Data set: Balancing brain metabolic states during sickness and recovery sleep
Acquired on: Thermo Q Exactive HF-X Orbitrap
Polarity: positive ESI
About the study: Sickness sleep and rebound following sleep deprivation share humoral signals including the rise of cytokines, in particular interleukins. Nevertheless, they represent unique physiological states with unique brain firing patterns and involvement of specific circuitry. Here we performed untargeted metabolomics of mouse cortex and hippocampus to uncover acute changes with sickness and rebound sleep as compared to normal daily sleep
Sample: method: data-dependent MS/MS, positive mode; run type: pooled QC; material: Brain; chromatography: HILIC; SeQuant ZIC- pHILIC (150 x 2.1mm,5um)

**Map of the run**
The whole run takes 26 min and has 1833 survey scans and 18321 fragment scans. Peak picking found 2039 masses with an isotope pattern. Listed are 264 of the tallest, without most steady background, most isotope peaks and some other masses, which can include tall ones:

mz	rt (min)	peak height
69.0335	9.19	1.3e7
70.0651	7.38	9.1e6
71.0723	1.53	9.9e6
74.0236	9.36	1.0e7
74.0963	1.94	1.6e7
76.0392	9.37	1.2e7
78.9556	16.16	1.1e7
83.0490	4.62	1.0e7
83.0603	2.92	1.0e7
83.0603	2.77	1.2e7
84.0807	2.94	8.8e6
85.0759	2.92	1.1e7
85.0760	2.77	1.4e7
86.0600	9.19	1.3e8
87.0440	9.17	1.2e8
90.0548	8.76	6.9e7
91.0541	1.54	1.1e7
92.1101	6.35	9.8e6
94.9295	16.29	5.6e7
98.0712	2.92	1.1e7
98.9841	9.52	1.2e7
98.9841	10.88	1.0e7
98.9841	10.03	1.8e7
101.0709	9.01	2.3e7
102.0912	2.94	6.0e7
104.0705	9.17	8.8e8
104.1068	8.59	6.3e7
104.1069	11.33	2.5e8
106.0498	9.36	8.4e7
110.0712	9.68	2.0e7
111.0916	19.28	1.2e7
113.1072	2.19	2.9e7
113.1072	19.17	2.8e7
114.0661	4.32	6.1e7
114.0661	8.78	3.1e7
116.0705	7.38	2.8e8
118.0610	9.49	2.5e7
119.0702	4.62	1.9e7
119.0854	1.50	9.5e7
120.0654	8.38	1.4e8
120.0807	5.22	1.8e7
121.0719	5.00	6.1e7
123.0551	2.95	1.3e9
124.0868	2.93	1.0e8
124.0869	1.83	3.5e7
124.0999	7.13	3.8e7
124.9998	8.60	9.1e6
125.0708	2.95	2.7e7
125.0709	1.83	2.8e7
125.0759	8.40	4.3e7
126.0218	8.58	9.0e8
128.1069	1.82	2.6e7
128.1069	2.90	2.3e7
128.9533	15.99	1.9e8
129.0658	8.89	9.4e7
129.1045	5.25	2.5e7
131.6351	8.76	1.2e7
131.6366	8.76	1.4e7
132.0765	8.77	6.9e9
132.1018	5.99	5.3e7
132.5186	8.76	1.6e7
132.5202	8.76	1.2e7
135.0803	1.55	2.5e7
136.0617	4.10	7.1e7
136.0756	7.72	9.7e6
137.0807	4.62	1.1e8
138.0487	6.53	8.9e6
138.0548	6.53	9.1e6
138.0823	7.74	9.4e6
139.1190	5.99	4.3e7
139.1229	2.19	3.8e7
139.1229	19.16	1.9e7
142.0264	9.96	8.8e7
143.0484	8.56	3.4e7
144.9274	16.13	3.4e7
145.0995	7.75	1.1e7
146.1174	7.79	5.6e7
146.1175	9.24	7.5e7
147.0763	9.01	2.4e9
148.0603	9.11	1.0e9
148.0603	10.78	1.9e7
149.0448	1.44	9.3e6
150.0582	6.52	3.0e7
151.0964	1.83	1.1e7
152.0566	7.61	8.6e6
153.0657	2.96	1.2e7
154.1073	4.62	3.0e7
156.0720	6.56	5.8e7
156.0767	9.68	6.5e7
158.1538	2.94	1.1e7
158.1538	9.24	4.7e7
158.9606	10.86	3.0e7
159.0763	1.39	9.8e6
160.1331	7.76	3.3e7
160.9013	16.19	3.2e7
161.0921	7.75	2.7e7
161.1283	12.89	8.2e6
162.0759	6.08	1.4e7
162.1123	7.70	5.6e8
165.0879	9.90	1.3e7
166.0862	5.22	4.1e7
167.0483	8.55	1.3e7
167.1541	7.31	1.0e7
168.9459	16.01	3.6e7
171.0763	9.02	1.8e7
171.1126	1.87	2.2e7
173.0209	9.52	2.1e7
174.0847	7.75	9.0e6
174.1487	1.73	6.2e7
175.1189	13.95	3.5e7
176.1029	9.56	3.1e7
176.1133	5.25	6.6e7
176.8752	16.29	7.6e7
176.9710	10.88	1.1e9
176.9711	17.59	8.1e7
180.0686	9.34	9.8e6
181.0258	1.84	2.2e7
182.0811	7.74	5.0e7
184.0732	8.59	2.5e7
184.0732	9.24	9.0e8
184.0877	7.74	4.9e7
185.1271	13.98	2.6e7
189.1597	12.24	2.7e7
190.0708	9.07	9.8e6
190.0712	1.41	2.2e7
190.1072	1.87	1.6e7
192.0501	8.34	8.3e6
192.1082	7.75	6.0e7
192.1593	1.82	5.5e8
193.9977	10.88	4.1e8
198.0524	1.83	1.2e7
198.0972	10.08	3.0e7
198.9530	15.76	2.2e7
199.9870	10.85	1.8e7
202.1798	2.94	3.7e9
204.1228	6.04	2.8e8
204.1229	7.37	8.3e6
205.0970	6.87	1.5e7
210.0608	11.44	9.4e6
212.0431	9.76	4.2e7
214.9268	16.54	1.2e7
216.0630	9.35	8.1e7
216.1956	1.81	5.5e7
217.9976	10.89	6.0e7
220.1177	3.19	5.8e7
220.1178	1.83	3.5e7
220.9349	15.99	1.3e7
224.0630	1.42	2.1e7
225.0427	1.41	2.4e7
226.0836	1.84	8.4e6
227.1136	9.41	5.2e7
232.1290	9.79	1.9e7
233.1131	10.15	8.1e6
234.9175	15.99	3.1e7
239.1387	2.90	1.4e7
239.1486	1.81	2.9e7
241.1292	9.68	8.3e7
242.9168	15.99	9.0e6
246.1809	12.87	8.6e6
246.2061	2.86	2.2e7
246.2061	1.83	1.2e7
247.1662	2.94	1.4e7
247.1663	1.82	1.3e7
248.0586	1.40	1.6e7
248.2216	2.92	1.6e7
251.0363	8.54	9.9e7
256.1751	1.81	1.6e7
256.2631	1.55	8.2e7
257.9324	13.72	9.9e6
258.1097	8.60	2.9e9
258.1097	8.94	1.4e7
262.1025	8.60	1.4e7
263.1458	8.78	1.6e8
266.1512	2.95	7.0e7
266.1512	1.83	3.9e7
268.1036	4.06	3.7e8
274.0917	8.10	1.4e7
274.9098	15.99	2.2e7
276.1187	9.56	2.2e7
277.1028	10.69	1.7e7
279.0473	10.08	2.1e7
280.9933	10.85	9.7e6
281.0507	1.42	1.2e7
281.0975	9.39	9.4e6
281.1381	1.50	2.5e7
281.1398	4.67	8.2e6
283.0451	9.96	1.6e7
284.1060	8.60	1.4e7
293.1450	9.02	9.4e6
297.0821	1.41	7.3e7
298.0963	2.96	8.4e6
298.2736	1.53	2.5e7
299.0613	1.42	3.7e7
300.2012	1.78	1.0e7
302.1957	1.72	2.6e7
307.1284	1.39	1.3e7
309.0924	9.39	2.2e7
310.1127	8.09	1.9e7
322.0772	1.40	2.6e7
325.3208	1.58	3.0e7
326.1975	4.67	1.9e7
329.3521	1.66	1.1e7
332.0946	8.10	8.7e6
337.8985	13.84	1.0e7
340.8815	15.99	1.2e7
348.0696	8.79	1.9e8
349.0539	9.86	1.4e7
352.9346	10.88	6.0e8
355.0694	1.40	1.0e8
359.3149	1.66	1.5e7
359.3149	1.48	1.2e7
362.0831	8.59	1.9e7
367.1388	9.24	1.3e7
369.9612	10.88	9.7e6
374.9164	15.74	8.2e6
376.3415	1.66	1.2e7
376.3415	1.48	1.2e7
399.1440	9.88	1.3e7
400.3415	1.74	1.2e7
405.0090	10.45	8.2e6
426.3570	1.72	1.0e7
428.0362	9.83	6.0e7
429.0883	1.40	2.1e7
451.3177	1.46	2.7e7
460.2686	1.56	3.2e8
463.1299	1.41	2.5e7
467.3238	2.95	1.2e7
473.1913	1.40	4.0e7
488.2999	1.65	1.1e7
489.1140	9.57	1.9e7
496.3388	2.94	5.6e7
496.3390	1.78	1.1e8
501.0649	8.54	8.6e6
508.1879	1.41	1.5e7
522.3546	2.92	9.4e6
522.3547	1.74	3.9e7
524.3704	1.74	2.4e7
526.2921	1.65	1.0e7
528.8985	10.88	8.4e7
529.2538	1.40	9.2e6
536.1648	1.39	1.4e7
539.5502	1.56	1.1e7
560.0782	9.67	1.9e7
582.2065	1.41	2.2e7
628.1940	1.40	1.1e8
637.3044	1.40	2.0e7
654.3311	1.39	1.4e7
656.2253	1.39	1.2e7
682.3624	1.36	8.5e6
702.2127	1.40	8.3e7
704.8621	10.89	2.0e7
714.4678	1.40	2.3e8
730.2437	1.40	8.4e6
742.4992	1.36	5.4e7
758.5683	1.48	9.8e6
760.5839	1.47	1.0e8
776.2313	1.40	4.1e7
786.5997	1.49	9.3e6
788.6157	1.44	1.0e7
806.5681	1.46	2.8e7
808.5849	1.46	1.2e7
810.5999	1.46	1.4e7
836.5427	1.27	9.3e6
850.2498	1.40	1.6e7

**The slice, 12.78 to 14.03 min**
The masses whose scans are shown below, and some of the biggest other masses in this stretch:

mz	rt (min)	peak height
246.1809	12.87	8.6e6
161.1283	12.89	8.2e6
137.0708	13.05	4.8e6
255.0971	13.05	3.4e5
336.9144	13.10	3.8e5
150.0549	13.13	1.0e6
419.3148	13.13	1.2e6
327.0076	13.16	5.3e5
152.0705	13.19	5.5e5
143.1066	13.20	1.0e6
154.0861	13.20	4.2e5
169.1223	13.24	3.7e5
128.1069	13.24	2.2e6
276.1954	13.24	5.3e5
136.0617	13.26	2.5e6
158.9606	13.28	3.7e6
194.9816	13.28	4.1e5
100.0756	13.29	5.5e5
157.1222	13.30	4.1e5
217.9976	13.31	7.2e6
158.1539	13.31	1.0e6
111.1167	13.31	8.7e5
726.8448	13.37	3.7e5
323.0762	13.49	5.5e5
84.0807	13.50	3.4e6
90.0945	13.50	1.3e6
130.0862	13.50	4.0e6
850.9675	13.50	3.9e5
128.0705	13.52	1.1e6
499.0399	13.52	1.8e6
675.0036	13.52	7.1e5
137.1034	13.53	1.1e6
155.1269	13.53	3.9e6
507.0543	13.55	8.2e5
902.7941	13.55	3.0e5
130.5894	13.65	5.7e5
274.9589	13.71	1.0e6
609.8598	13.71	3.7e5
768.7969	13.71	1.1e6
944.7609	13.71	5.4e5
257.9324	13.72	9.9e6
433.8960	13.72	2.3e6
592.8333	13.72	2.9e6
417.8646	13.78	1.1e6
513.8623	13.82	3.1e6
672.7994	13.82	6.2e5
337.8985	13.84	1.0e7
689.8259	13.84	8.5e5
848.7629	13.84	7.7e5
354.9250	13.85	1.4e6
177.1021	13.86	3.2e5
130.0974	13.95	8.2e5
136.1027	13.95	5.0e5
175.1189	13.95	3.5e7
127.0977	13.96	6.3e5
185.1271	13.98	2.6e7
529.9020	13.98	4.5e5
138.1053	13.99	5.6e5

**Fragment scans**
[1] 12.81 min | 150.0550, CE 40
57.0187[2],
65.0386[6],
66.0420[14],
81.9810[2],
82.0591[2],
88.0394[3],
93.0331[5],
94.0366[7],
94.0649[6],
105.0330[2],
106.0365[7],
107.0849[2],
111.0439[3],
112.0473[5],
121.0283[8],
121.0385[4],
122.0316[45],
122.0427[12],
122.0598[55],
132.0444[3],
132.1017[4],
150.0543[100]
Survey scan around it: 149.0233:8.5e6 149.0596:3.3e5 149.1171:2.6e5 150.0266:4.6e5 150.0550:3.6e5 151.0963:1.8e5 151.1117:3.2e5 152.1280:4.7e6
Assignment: Composition C8H8NO2+; not identified further. The spectrum may be mixed.

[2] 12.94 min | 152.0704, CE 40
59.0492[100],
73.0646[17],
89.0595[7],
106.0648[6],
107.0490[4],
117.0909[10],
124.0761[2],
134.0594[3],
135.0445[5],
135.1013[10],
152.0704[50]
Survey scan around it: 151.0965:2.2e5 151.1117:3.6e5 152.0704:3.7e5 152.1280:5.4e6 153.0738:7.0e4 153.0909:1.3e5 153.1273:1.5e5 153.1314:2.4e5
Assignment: Composition C8H10NO2+; not identified further. Estimated probability 1.00.
Peaks: 59.0492: C3H7O+ (C5H3NO lost) | 106.0648: C7H8N+ (CH2O2 lost) | 107.0490: C7H7O+ (CH3NO lost) | 135.0445: C8H7O2+ (NH3 lost) | 152.0704: C8H10NO2+ (precursor)

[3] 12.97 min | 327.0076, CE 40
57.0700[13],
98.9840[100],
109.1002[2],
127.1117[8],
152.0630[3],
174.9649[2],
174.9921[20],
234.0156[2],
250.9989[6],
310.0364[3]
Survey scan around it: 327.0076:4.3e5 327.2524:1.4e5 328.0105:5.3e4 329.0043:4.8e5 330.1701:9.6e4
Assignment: Composition C9H19Cl3O4P+; not identified further. Estimated probability 0.98. Likely class: Organic phosphoric acids and derivatives.
Peaks: 57.0700: C4H9+ | 127.1117: C8H15O+ | 250.9989: C6H14Cl2O4P+ (C3H5Cl lost)
Possible structures for C9H18Cl3O4P [M+H]+ (probability): Tris(1-chloro-2-propyl)phosphate, CC(CCl)OP(=O)(OC(C)CCl)OC(C)CCl, p=28% | bis(1-chloropropan-2-yl) 2-chloropropyl phosphate, CC(Cl)COP(=O)(OC(C)CCl)OC(C)CCl, p=5% | Tris(2-chloropropyl) phosphate, CC(Cl)COP(=O)(OCC(C)Cl)OCC(C)Cl, p=4% | something else, p=63%

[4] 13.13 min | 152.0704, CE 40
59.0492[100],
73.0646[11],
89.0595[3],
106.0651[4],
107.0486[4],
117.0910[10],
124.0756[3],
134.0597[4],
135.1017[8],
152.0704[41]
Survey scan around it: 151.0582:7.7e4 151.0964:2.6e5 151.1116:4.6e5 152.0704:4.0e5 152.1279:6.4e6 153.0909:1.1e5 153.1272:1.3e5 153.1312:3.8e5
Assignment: Composition C8H10NO2+; not identified further. Estimated probability 1.00.
Peaks: 59.0492: C3H7O+ (C5H3NO lost) | 152.0704: C8H10NO2+ (precursor)

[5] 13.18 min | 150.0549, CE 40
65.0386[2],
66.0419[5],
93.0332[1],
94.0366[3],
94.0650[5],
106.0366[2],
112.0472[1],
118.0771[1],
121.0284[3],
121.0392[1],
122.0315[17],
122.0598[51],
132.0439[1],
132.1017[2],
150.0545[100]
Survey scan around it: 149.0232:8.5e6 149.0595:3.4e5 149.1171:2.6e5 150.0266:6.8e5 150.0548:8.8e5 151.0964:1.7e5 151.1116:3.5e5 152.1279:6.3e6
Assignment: Composition C8H8NO2+; not identified further. Estimated probability 0.99.
Peaks: 65.0386: C5H5+ (C3H3NO2 lost) | 94.0650: C6H8N+ (C2O2 lost) | 121.0284: C7H5O2+ (CH3N lost) | 122.0598: C7H8NO+ (CO lost) | 150.0545: C8H8NO2+ (precursor)

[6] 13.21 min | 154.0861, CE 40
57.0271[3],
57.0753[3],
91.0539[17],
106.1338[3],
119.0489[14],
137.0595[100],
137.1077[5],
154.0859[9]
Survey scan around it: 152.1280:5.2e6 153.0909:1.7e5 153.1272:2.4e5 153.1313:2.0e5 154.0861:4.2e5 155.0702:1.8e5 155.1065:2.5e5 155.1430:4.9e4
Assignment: Composition C8H12NO2+; not identified further. Estimated probability 1.00.
Peaks: 91.0539: C7H7+ (CH5NO2 lost) | 119.0489: C8H7O+ (H2O + NH3 lost) | 137.0595: C8H9O2+ (NH3 lost) | 154.0859: C8H12NO2+ (precursor)

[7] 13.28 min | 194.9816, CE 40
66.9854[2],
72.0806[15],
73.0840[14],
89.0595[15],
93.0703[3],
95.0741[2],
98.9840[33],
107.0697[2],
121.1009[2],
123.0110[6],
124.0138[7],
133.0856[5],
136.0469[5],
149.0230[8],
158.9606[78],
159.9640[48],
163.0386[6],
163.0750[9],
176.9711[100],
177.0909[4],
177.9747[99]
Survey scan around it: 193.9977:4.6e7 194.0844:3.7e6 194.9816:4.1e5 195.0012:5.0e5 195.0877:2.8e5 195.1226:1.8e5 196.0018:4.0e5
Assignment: Composition CH9O7P2+; not identified further. Another ion of the same compound would help confirm this. Estimated probability 0.96.
Peaks: 98.9840: H4O4P+ (CH5O3P lost) | 158.9606: CH5O5P2+ (2 H2O lost) | 176.9711: CH7O6P2+ (H2O lost)

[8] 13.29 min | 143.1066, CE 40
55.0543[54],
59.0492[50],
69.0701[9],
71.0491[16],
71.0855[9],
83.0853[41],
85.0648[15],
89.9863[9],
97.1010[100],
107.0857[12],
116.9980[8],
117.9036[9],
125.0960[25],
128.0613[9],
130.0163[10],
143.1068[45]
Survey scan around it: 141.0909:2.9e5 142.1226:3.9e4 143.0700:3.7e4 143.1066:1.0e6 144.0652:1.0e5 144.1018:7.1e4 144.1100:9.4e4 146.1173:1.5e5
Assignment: C8H15O2+; most likely C8H14O2 as [M+H]+. No structure assigned. Estimated probability 0.72.
Peaks: 55.0543: C4H7+ (C4H8O2 lost) | 59.0492: C3H7O+ (C5H8O lost) | 69.0701: C5H9+ (C3H6O2 lost) | 71.0491: C4H7O+ (C4H8O lost) | 71.0855: C5H11+ (C3H4O2 lost) | 83.0853: C6H11+ (C2H4O2 lost) | 85.0648: C5H9O+ (C3H6O lost) | 97.1010: C7H13+ (CH2O2 lost) | 107.0857: C8H11+ (2 H2O lost) | 125.0960: C8H13O+ (H2O lost) | 143.1068: C8H15O2+ (precursor)

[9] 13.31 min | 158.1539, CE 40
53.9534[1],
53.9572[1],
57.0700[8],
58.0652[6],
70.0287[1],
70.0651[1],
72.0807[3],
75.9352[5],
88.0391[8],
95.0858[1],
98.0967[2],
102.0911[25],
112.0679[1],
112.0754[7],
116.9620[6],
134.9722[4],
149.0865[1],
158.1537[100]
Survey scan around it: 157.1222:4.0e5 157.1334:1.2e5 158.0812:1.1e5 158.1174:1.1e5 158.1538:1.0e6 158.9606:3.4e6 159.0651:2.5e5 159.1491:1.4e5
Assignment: Composition C9H20NO+; not identified further. Estimated probability 0.94.
Peaks: 57.0700: C4H9+ | 58.0652: C3H8N+ | 70.0651: C4H8N+ (C5H12O lost) | 72.0807: C4H10N+ (C5H10O lost) | 95.0858: C7H11+ | 98.0967: C6H12N+ (C3H8O lost) | 102.0911: C5H12NO+ (C4H8 lost) | 158.1537: C9H20NO+ (precursor)

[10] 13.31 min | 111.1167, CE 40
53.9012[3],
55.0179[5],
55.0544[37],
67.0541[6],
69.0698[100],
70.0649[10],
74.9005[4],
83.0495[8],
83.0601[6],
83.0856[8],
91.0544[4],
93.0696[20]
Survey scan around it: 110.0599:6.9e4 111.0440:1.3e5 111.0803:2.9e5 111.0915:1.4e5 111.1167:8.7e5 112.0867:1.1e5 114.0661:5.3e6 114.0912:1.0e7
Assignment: Composition C8H15+; not identified further. Estimated probability 1.00.
Peaks: 55.0544: C4H7+ (C4H8 lost) | 67.0541: C5H7+ (C3H8 lost) | 69.0698: C5H9+ (C3H6 lost) | 83.0856: C6H11+ (C2H4 lost)

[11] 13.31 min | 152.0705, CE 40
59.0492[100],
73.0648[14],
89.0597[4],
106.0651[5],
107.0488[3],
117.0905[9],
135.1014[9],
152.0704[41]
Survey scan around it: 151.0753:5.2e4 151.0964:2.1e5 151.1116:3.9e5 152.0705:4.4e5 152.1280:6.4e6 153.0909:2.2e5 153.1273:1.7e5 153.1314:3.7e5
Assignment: Composition C8H10NO2+; not identified further. Estimated probability 1.00.
Peaks: 59.0492: C3H7O+ (C5H3NO lost) | 106.0651: C7H8N+ (CH2O2 lost) | 152.0704: C8H10NO2+ (precursor)

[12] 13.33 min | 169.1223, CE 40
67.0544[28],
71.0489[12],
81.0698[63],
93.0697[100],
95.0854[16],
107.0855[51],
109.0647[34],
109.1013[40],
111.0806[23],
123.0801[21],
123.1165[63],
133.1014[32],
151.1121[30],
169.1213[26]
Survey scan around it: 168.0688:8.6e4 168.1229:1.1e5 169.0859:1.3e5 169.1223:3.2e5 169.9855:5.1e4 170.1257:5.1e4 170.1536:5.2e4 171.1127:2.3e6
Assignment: C10H17O2+; most likely C10H16O2 as [M+H]+. No structure assigned. Estimated probability 0.94.
Peaks: 67.0544: C5H7+ | 71.0489: C4H7O+ (C6H10O lost) | 81.0698: C6H9+ (C4H8O2 lost) | 93.0697: C7H9+ (C3H8O2 lost) | 95.0854: C7H11+ (C3H6O2 lost) | 107.0855: C8H11+ (C2H6O2 lost) | 109.0647: C7H9O+ (C3H8O lost) | 109.1013: C8H13+ (C2H4O2 lost) | 111.0806: C7H11O+ (C3H6O lost) | 123.0801: C8H11O+ (C2H6O lost) | 123.1165: C9H15+ (CH2O2 lost) | 133.1014: C10H13+ (2 H2O lost) | 151.1121: C10H15O+ (H2O lost) | 169.1213: C10H17O2+ (precursor)

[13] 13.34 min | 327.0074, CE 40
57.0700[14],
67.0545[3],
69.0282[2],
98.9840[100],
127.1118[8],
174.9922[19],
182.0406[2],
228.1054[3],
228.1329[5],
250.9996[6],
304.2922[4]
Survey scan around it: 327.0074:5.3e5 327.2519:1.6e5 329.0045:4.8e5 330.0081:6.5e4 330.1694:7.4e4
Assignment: Composition C9H19Cl3O4P+; not identified further. Estimated probability 0.98. Likely class: Organic phosphoric acids and derivatives.
Peaks: 57.0700: C4H9+ | 127.1118: C8H15O+
Possible structures for C9H18Cl3O4P [M+H]+ (probability): Tris(1-chloro-2-propyl)phosphate, CC(CCl)OP(=O)(OC(C)CCl)OC(C)CCl, p=28% | bis(1-chloropropan-2-yl) 2-chloropropyl phosphate, CC(Cl)COP(=O)(OC(C)CCl)OC(C)CCl, p=5% | Tris(2-chloropropyl) phosphate, CC(Cl)COP(=O)(OCC(C)Cl)OCC(C)Cl, p=4% | something else, p=63%

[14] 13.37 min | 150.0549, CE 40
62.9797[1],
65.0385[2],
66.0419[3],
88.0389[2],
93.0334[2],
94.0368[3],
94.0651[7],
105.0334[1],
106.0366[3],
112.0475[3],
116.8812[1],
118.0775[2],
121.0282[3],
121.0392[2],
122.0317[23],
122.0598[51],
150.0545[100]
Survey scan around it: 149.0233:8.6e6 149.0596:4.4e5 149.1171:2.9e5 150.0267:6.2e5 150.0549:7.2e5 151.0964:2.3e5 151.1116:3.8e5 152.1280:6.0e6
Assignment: Composition C8H8NO2+; not identified further. Estimated probability 0.99.
Peaks: 65.0385: C5H5+ (C3H3NO2 lost) | 94.0651: C6H8N+ (C2O2 lost) | 121.0282: C7H5O2+ (CH3N lost) | 122.0598: C7H8NO+ (CO lost) | 150.0545: C8H8NO2+ (precursor)

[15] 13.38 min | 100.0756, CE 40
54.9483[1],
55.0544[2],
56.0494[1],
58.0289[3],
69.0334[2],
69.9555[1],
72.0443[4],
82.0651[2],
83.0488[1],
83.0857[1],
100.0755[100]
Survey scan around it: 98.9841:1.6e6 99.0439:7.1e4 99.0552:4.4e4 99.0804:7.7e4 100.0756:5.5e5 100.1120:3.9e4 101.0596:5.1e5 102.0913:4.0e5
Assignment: Composition C5H10NO+; not identified further. Estimated probability 0.99.
Peaks: 55.0544: C4H7+ (CH3NO lost) | 56.0494: C3H6N+ (C2H4O lost) | 58.0289: C2H4NO+ (C3H6 lost) | 69.0334: C4H5O+ (CH5N lost) | 72.0443: C3H6NO+ (C2H4 lost) | 82.0651: C5H8N+ (H2O lost) | 83.0488: C5H7O+ (NH3 lost) | 100.0755: C5H10NO+ (precursor)

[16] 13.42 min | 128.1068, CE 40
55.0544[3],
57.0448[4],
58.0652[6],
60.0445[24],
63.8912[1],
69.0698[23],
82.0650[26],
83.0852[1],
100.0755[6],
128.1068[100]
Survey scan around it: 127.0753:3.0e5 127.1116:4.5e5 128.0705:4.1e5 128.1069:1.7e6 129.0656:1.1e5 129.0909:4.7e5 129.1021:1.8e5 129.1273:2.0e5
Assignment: Composition C7H14NO+; not identified further. Estimated probability 1.00.
Peaks: 55.0544: C4H7+ (C3H7NO lost) | 58.0652: C3H8N+ (C4H6O lost) | 60.0445: C2H6NO+ (C5H8 lost) | 69.0698: C5H9+ (C2H5NO lost) | 82.0650: C5H8N+ (C2H6O lost) | 83.0852: C6H11+ (CH3NO lost) | 100.0755: C5H10NO+ (C2H4 lost) | 128.1068: C7H14NO+ (precursor)

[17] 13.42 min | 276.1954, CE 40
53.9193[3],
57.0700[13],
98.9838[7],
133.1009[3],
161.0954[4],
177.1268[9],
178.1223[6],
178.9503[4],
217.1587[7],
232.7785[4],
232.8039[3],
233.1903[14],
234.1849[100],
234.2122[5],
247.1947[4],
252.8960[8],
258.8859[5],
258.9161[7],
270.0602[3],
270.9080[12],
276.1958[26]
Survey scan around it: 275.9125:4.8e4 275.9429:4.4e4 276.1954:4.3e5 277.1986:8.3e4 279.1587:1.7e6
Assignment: Composition C17H26NO2+; not identified further. Estimated probability 0.94.
Peaks: 57.0700: C4H9+ | 177.1268: C12H17O+ (C5H9NO lost) | 178.1223: C11H16NO+ (C6H10O lost) | 217.1587: C15H21O+ (C2H5NO lost) | 233.1903: C16H25O+ (HNCO lost) | 234.1849: C15H24NO+ (C2H2O lost) | 276.1958: C17H26NO2+ (precursor)

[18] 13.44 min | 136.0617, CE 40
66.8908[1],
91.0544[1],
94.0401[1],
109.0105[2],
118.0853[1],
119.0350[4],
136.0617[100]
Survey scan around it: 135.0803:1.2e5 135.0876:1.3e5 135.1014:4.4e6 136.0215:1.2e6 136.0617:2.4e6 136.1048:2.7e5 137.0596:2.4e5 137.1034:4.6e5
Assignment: Composition C5H6N5+; not identified further. Estimated probability 1.00. Likely class: Imidazopyrimidines.
Peaks: 94.0401: C4H4N3+ (CH2N2 lost) | 119.0350: C5H3N4+ (NH3 lost) | 136.0617: C5H6N5+ (precursor)

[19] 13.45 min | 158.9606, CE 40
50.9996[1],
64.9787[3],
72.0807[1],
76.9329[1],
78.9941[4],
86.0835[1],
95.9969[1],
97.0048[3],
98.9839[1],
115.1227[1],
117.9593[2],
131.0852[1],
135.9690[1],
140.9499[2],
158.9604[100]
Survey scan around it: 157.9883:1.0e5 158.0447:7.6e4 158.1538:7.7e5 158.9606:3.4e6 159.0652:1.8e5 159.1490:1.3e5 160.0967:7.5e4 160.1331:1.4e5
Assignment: Composition CH5O5P2+; not identified further. Another ion of the same compound would help confirm this.

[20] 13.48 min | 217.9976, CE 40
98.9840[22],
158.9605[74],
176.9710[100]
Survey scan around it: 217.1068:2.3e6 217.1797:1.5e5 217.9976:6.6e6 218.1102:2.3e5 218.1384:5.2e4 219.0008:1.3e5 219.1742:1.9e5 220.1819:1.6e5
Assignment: Tentative composition C3H10NO6P2+. Estimated probability 0.68. Likely class: Organic phosphonic acids and derivatives.
Peaks: 158.9605: CH5O5P2+ (C2H5NO lost) | 176.9710: CH7O6P2+ (C2H3N lost)

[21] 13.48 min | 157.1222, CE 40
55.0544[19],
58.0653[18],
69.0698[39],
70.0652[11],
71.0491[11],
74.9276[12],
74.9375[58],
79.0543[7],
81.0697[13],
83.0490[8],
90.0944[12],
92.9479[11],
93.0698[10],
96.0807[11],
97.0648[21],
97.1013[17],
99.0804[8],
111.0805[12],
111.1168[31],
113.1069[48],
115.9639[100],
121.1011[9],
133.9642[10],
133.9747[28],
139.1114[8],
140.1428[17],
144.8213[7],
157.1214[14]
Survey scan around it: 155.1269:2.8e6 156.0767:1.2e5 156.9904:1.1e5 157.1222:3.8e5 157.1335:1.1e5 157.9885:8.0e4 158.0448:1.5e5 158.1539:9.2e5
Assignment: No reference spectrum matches. No formula scored well. Mass differences fit CH2O2 to 111.1168, C2H6O to 111.0805, C2H4O2 to 97.1013. Small ions: 139.1114 C9H15O+, 113.1069 C6H13N2+, 111.1168 C8H15+, 111.0805 C7H11O+, 99.0804 C6H11O+, 97.1013 C7H13+, 97.0648 C6H9O+, 96.0807 C6H10N+, 83.0490 C5H7O+, 81.0697 C6H9+, 71.0491 C4H7O+, 69.0698 C5H9+, 55.0544 C4H7+.

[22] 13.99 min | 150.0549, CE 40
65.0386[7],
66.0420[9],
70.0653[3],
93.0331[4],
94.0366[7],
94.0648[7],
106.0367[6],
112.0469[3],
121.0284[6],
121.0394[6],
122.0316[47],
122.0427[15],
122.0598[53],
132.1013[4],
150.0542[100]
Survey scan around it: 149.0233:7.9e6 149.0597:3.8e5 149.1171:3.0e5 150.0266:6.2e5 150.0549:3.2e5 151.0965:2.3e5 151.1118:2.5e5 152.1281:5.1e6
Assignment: Composition C8H8NO2+; not identified further. The spectrum may be mixed.

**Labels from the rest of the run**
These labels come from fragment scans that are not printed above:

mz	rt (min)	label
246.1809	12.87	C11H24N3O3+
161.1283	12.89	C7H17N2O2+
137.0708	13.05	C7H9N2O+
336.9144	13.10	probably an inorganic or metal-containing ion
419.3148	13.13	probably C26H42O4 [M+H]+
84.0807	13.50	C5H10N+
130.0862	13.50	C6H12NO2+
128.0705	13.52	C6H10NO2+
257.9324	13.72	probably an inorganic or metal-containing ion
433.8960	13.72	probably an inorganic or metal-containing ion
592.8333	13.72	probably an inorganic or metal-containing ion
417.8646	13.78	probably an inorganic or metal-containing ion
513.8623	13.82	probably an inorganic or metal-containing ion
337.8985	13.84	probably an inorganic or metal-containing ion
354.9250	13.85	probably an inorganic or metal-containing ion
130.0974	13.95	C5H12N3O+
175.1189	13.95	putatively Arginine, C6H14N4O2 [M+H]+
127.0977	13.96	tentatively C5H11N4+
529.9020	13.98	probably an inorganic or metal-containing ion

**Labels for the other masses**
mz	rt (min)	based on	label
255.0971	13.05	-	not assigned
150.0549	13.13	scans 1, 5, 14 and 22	probably C8H8NO2+ (the spectrum may be mixed)
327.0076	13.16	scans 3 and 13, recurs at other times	C9H19Cl3O4P+ (perhaps background, or a peak's tail)
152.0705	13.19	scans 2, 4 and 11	C8H10NO2+
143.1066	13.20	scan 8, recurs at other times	probably C8H14O2 [M+H]+ (perhaps background, or a peak's tail)
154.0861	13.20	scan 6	C8H12NO2+
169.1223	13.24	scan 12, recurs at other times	probably C10H16O2 [M+H]+ (perhaps background, or a peak's tail)
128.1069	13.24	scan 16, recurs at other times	C7H14NO+ (perhaps background, or a peak's tail)
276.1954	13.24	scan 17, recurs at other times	C17H26NO2+ (perhaps background, or a peak's tail)
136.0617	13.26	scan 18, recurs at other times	C5H6N5+ (perhaps background, or a peak's tail)
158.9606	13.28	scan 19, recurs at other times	probably CH5O5P2+ (perhaps background, or a peak's tail)
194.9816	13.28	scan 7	probably CH9O7P2+
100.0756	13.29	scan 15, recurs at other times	C5H10NO+ (perhaps background, or a peak's tail)
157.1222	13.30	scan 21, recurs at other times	not assigned (perhaps background, or a peak's tail)
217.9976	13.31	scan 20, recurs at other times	tentatively C3H10NO6P2+ (perhaps background, or a peak's tail)
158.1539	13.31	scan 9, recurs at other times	C9H20NO+ (perhaps background, or a peak's tail)
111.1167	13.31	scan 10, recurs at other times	C8H15+ (perhaps background, or a peak's tail)
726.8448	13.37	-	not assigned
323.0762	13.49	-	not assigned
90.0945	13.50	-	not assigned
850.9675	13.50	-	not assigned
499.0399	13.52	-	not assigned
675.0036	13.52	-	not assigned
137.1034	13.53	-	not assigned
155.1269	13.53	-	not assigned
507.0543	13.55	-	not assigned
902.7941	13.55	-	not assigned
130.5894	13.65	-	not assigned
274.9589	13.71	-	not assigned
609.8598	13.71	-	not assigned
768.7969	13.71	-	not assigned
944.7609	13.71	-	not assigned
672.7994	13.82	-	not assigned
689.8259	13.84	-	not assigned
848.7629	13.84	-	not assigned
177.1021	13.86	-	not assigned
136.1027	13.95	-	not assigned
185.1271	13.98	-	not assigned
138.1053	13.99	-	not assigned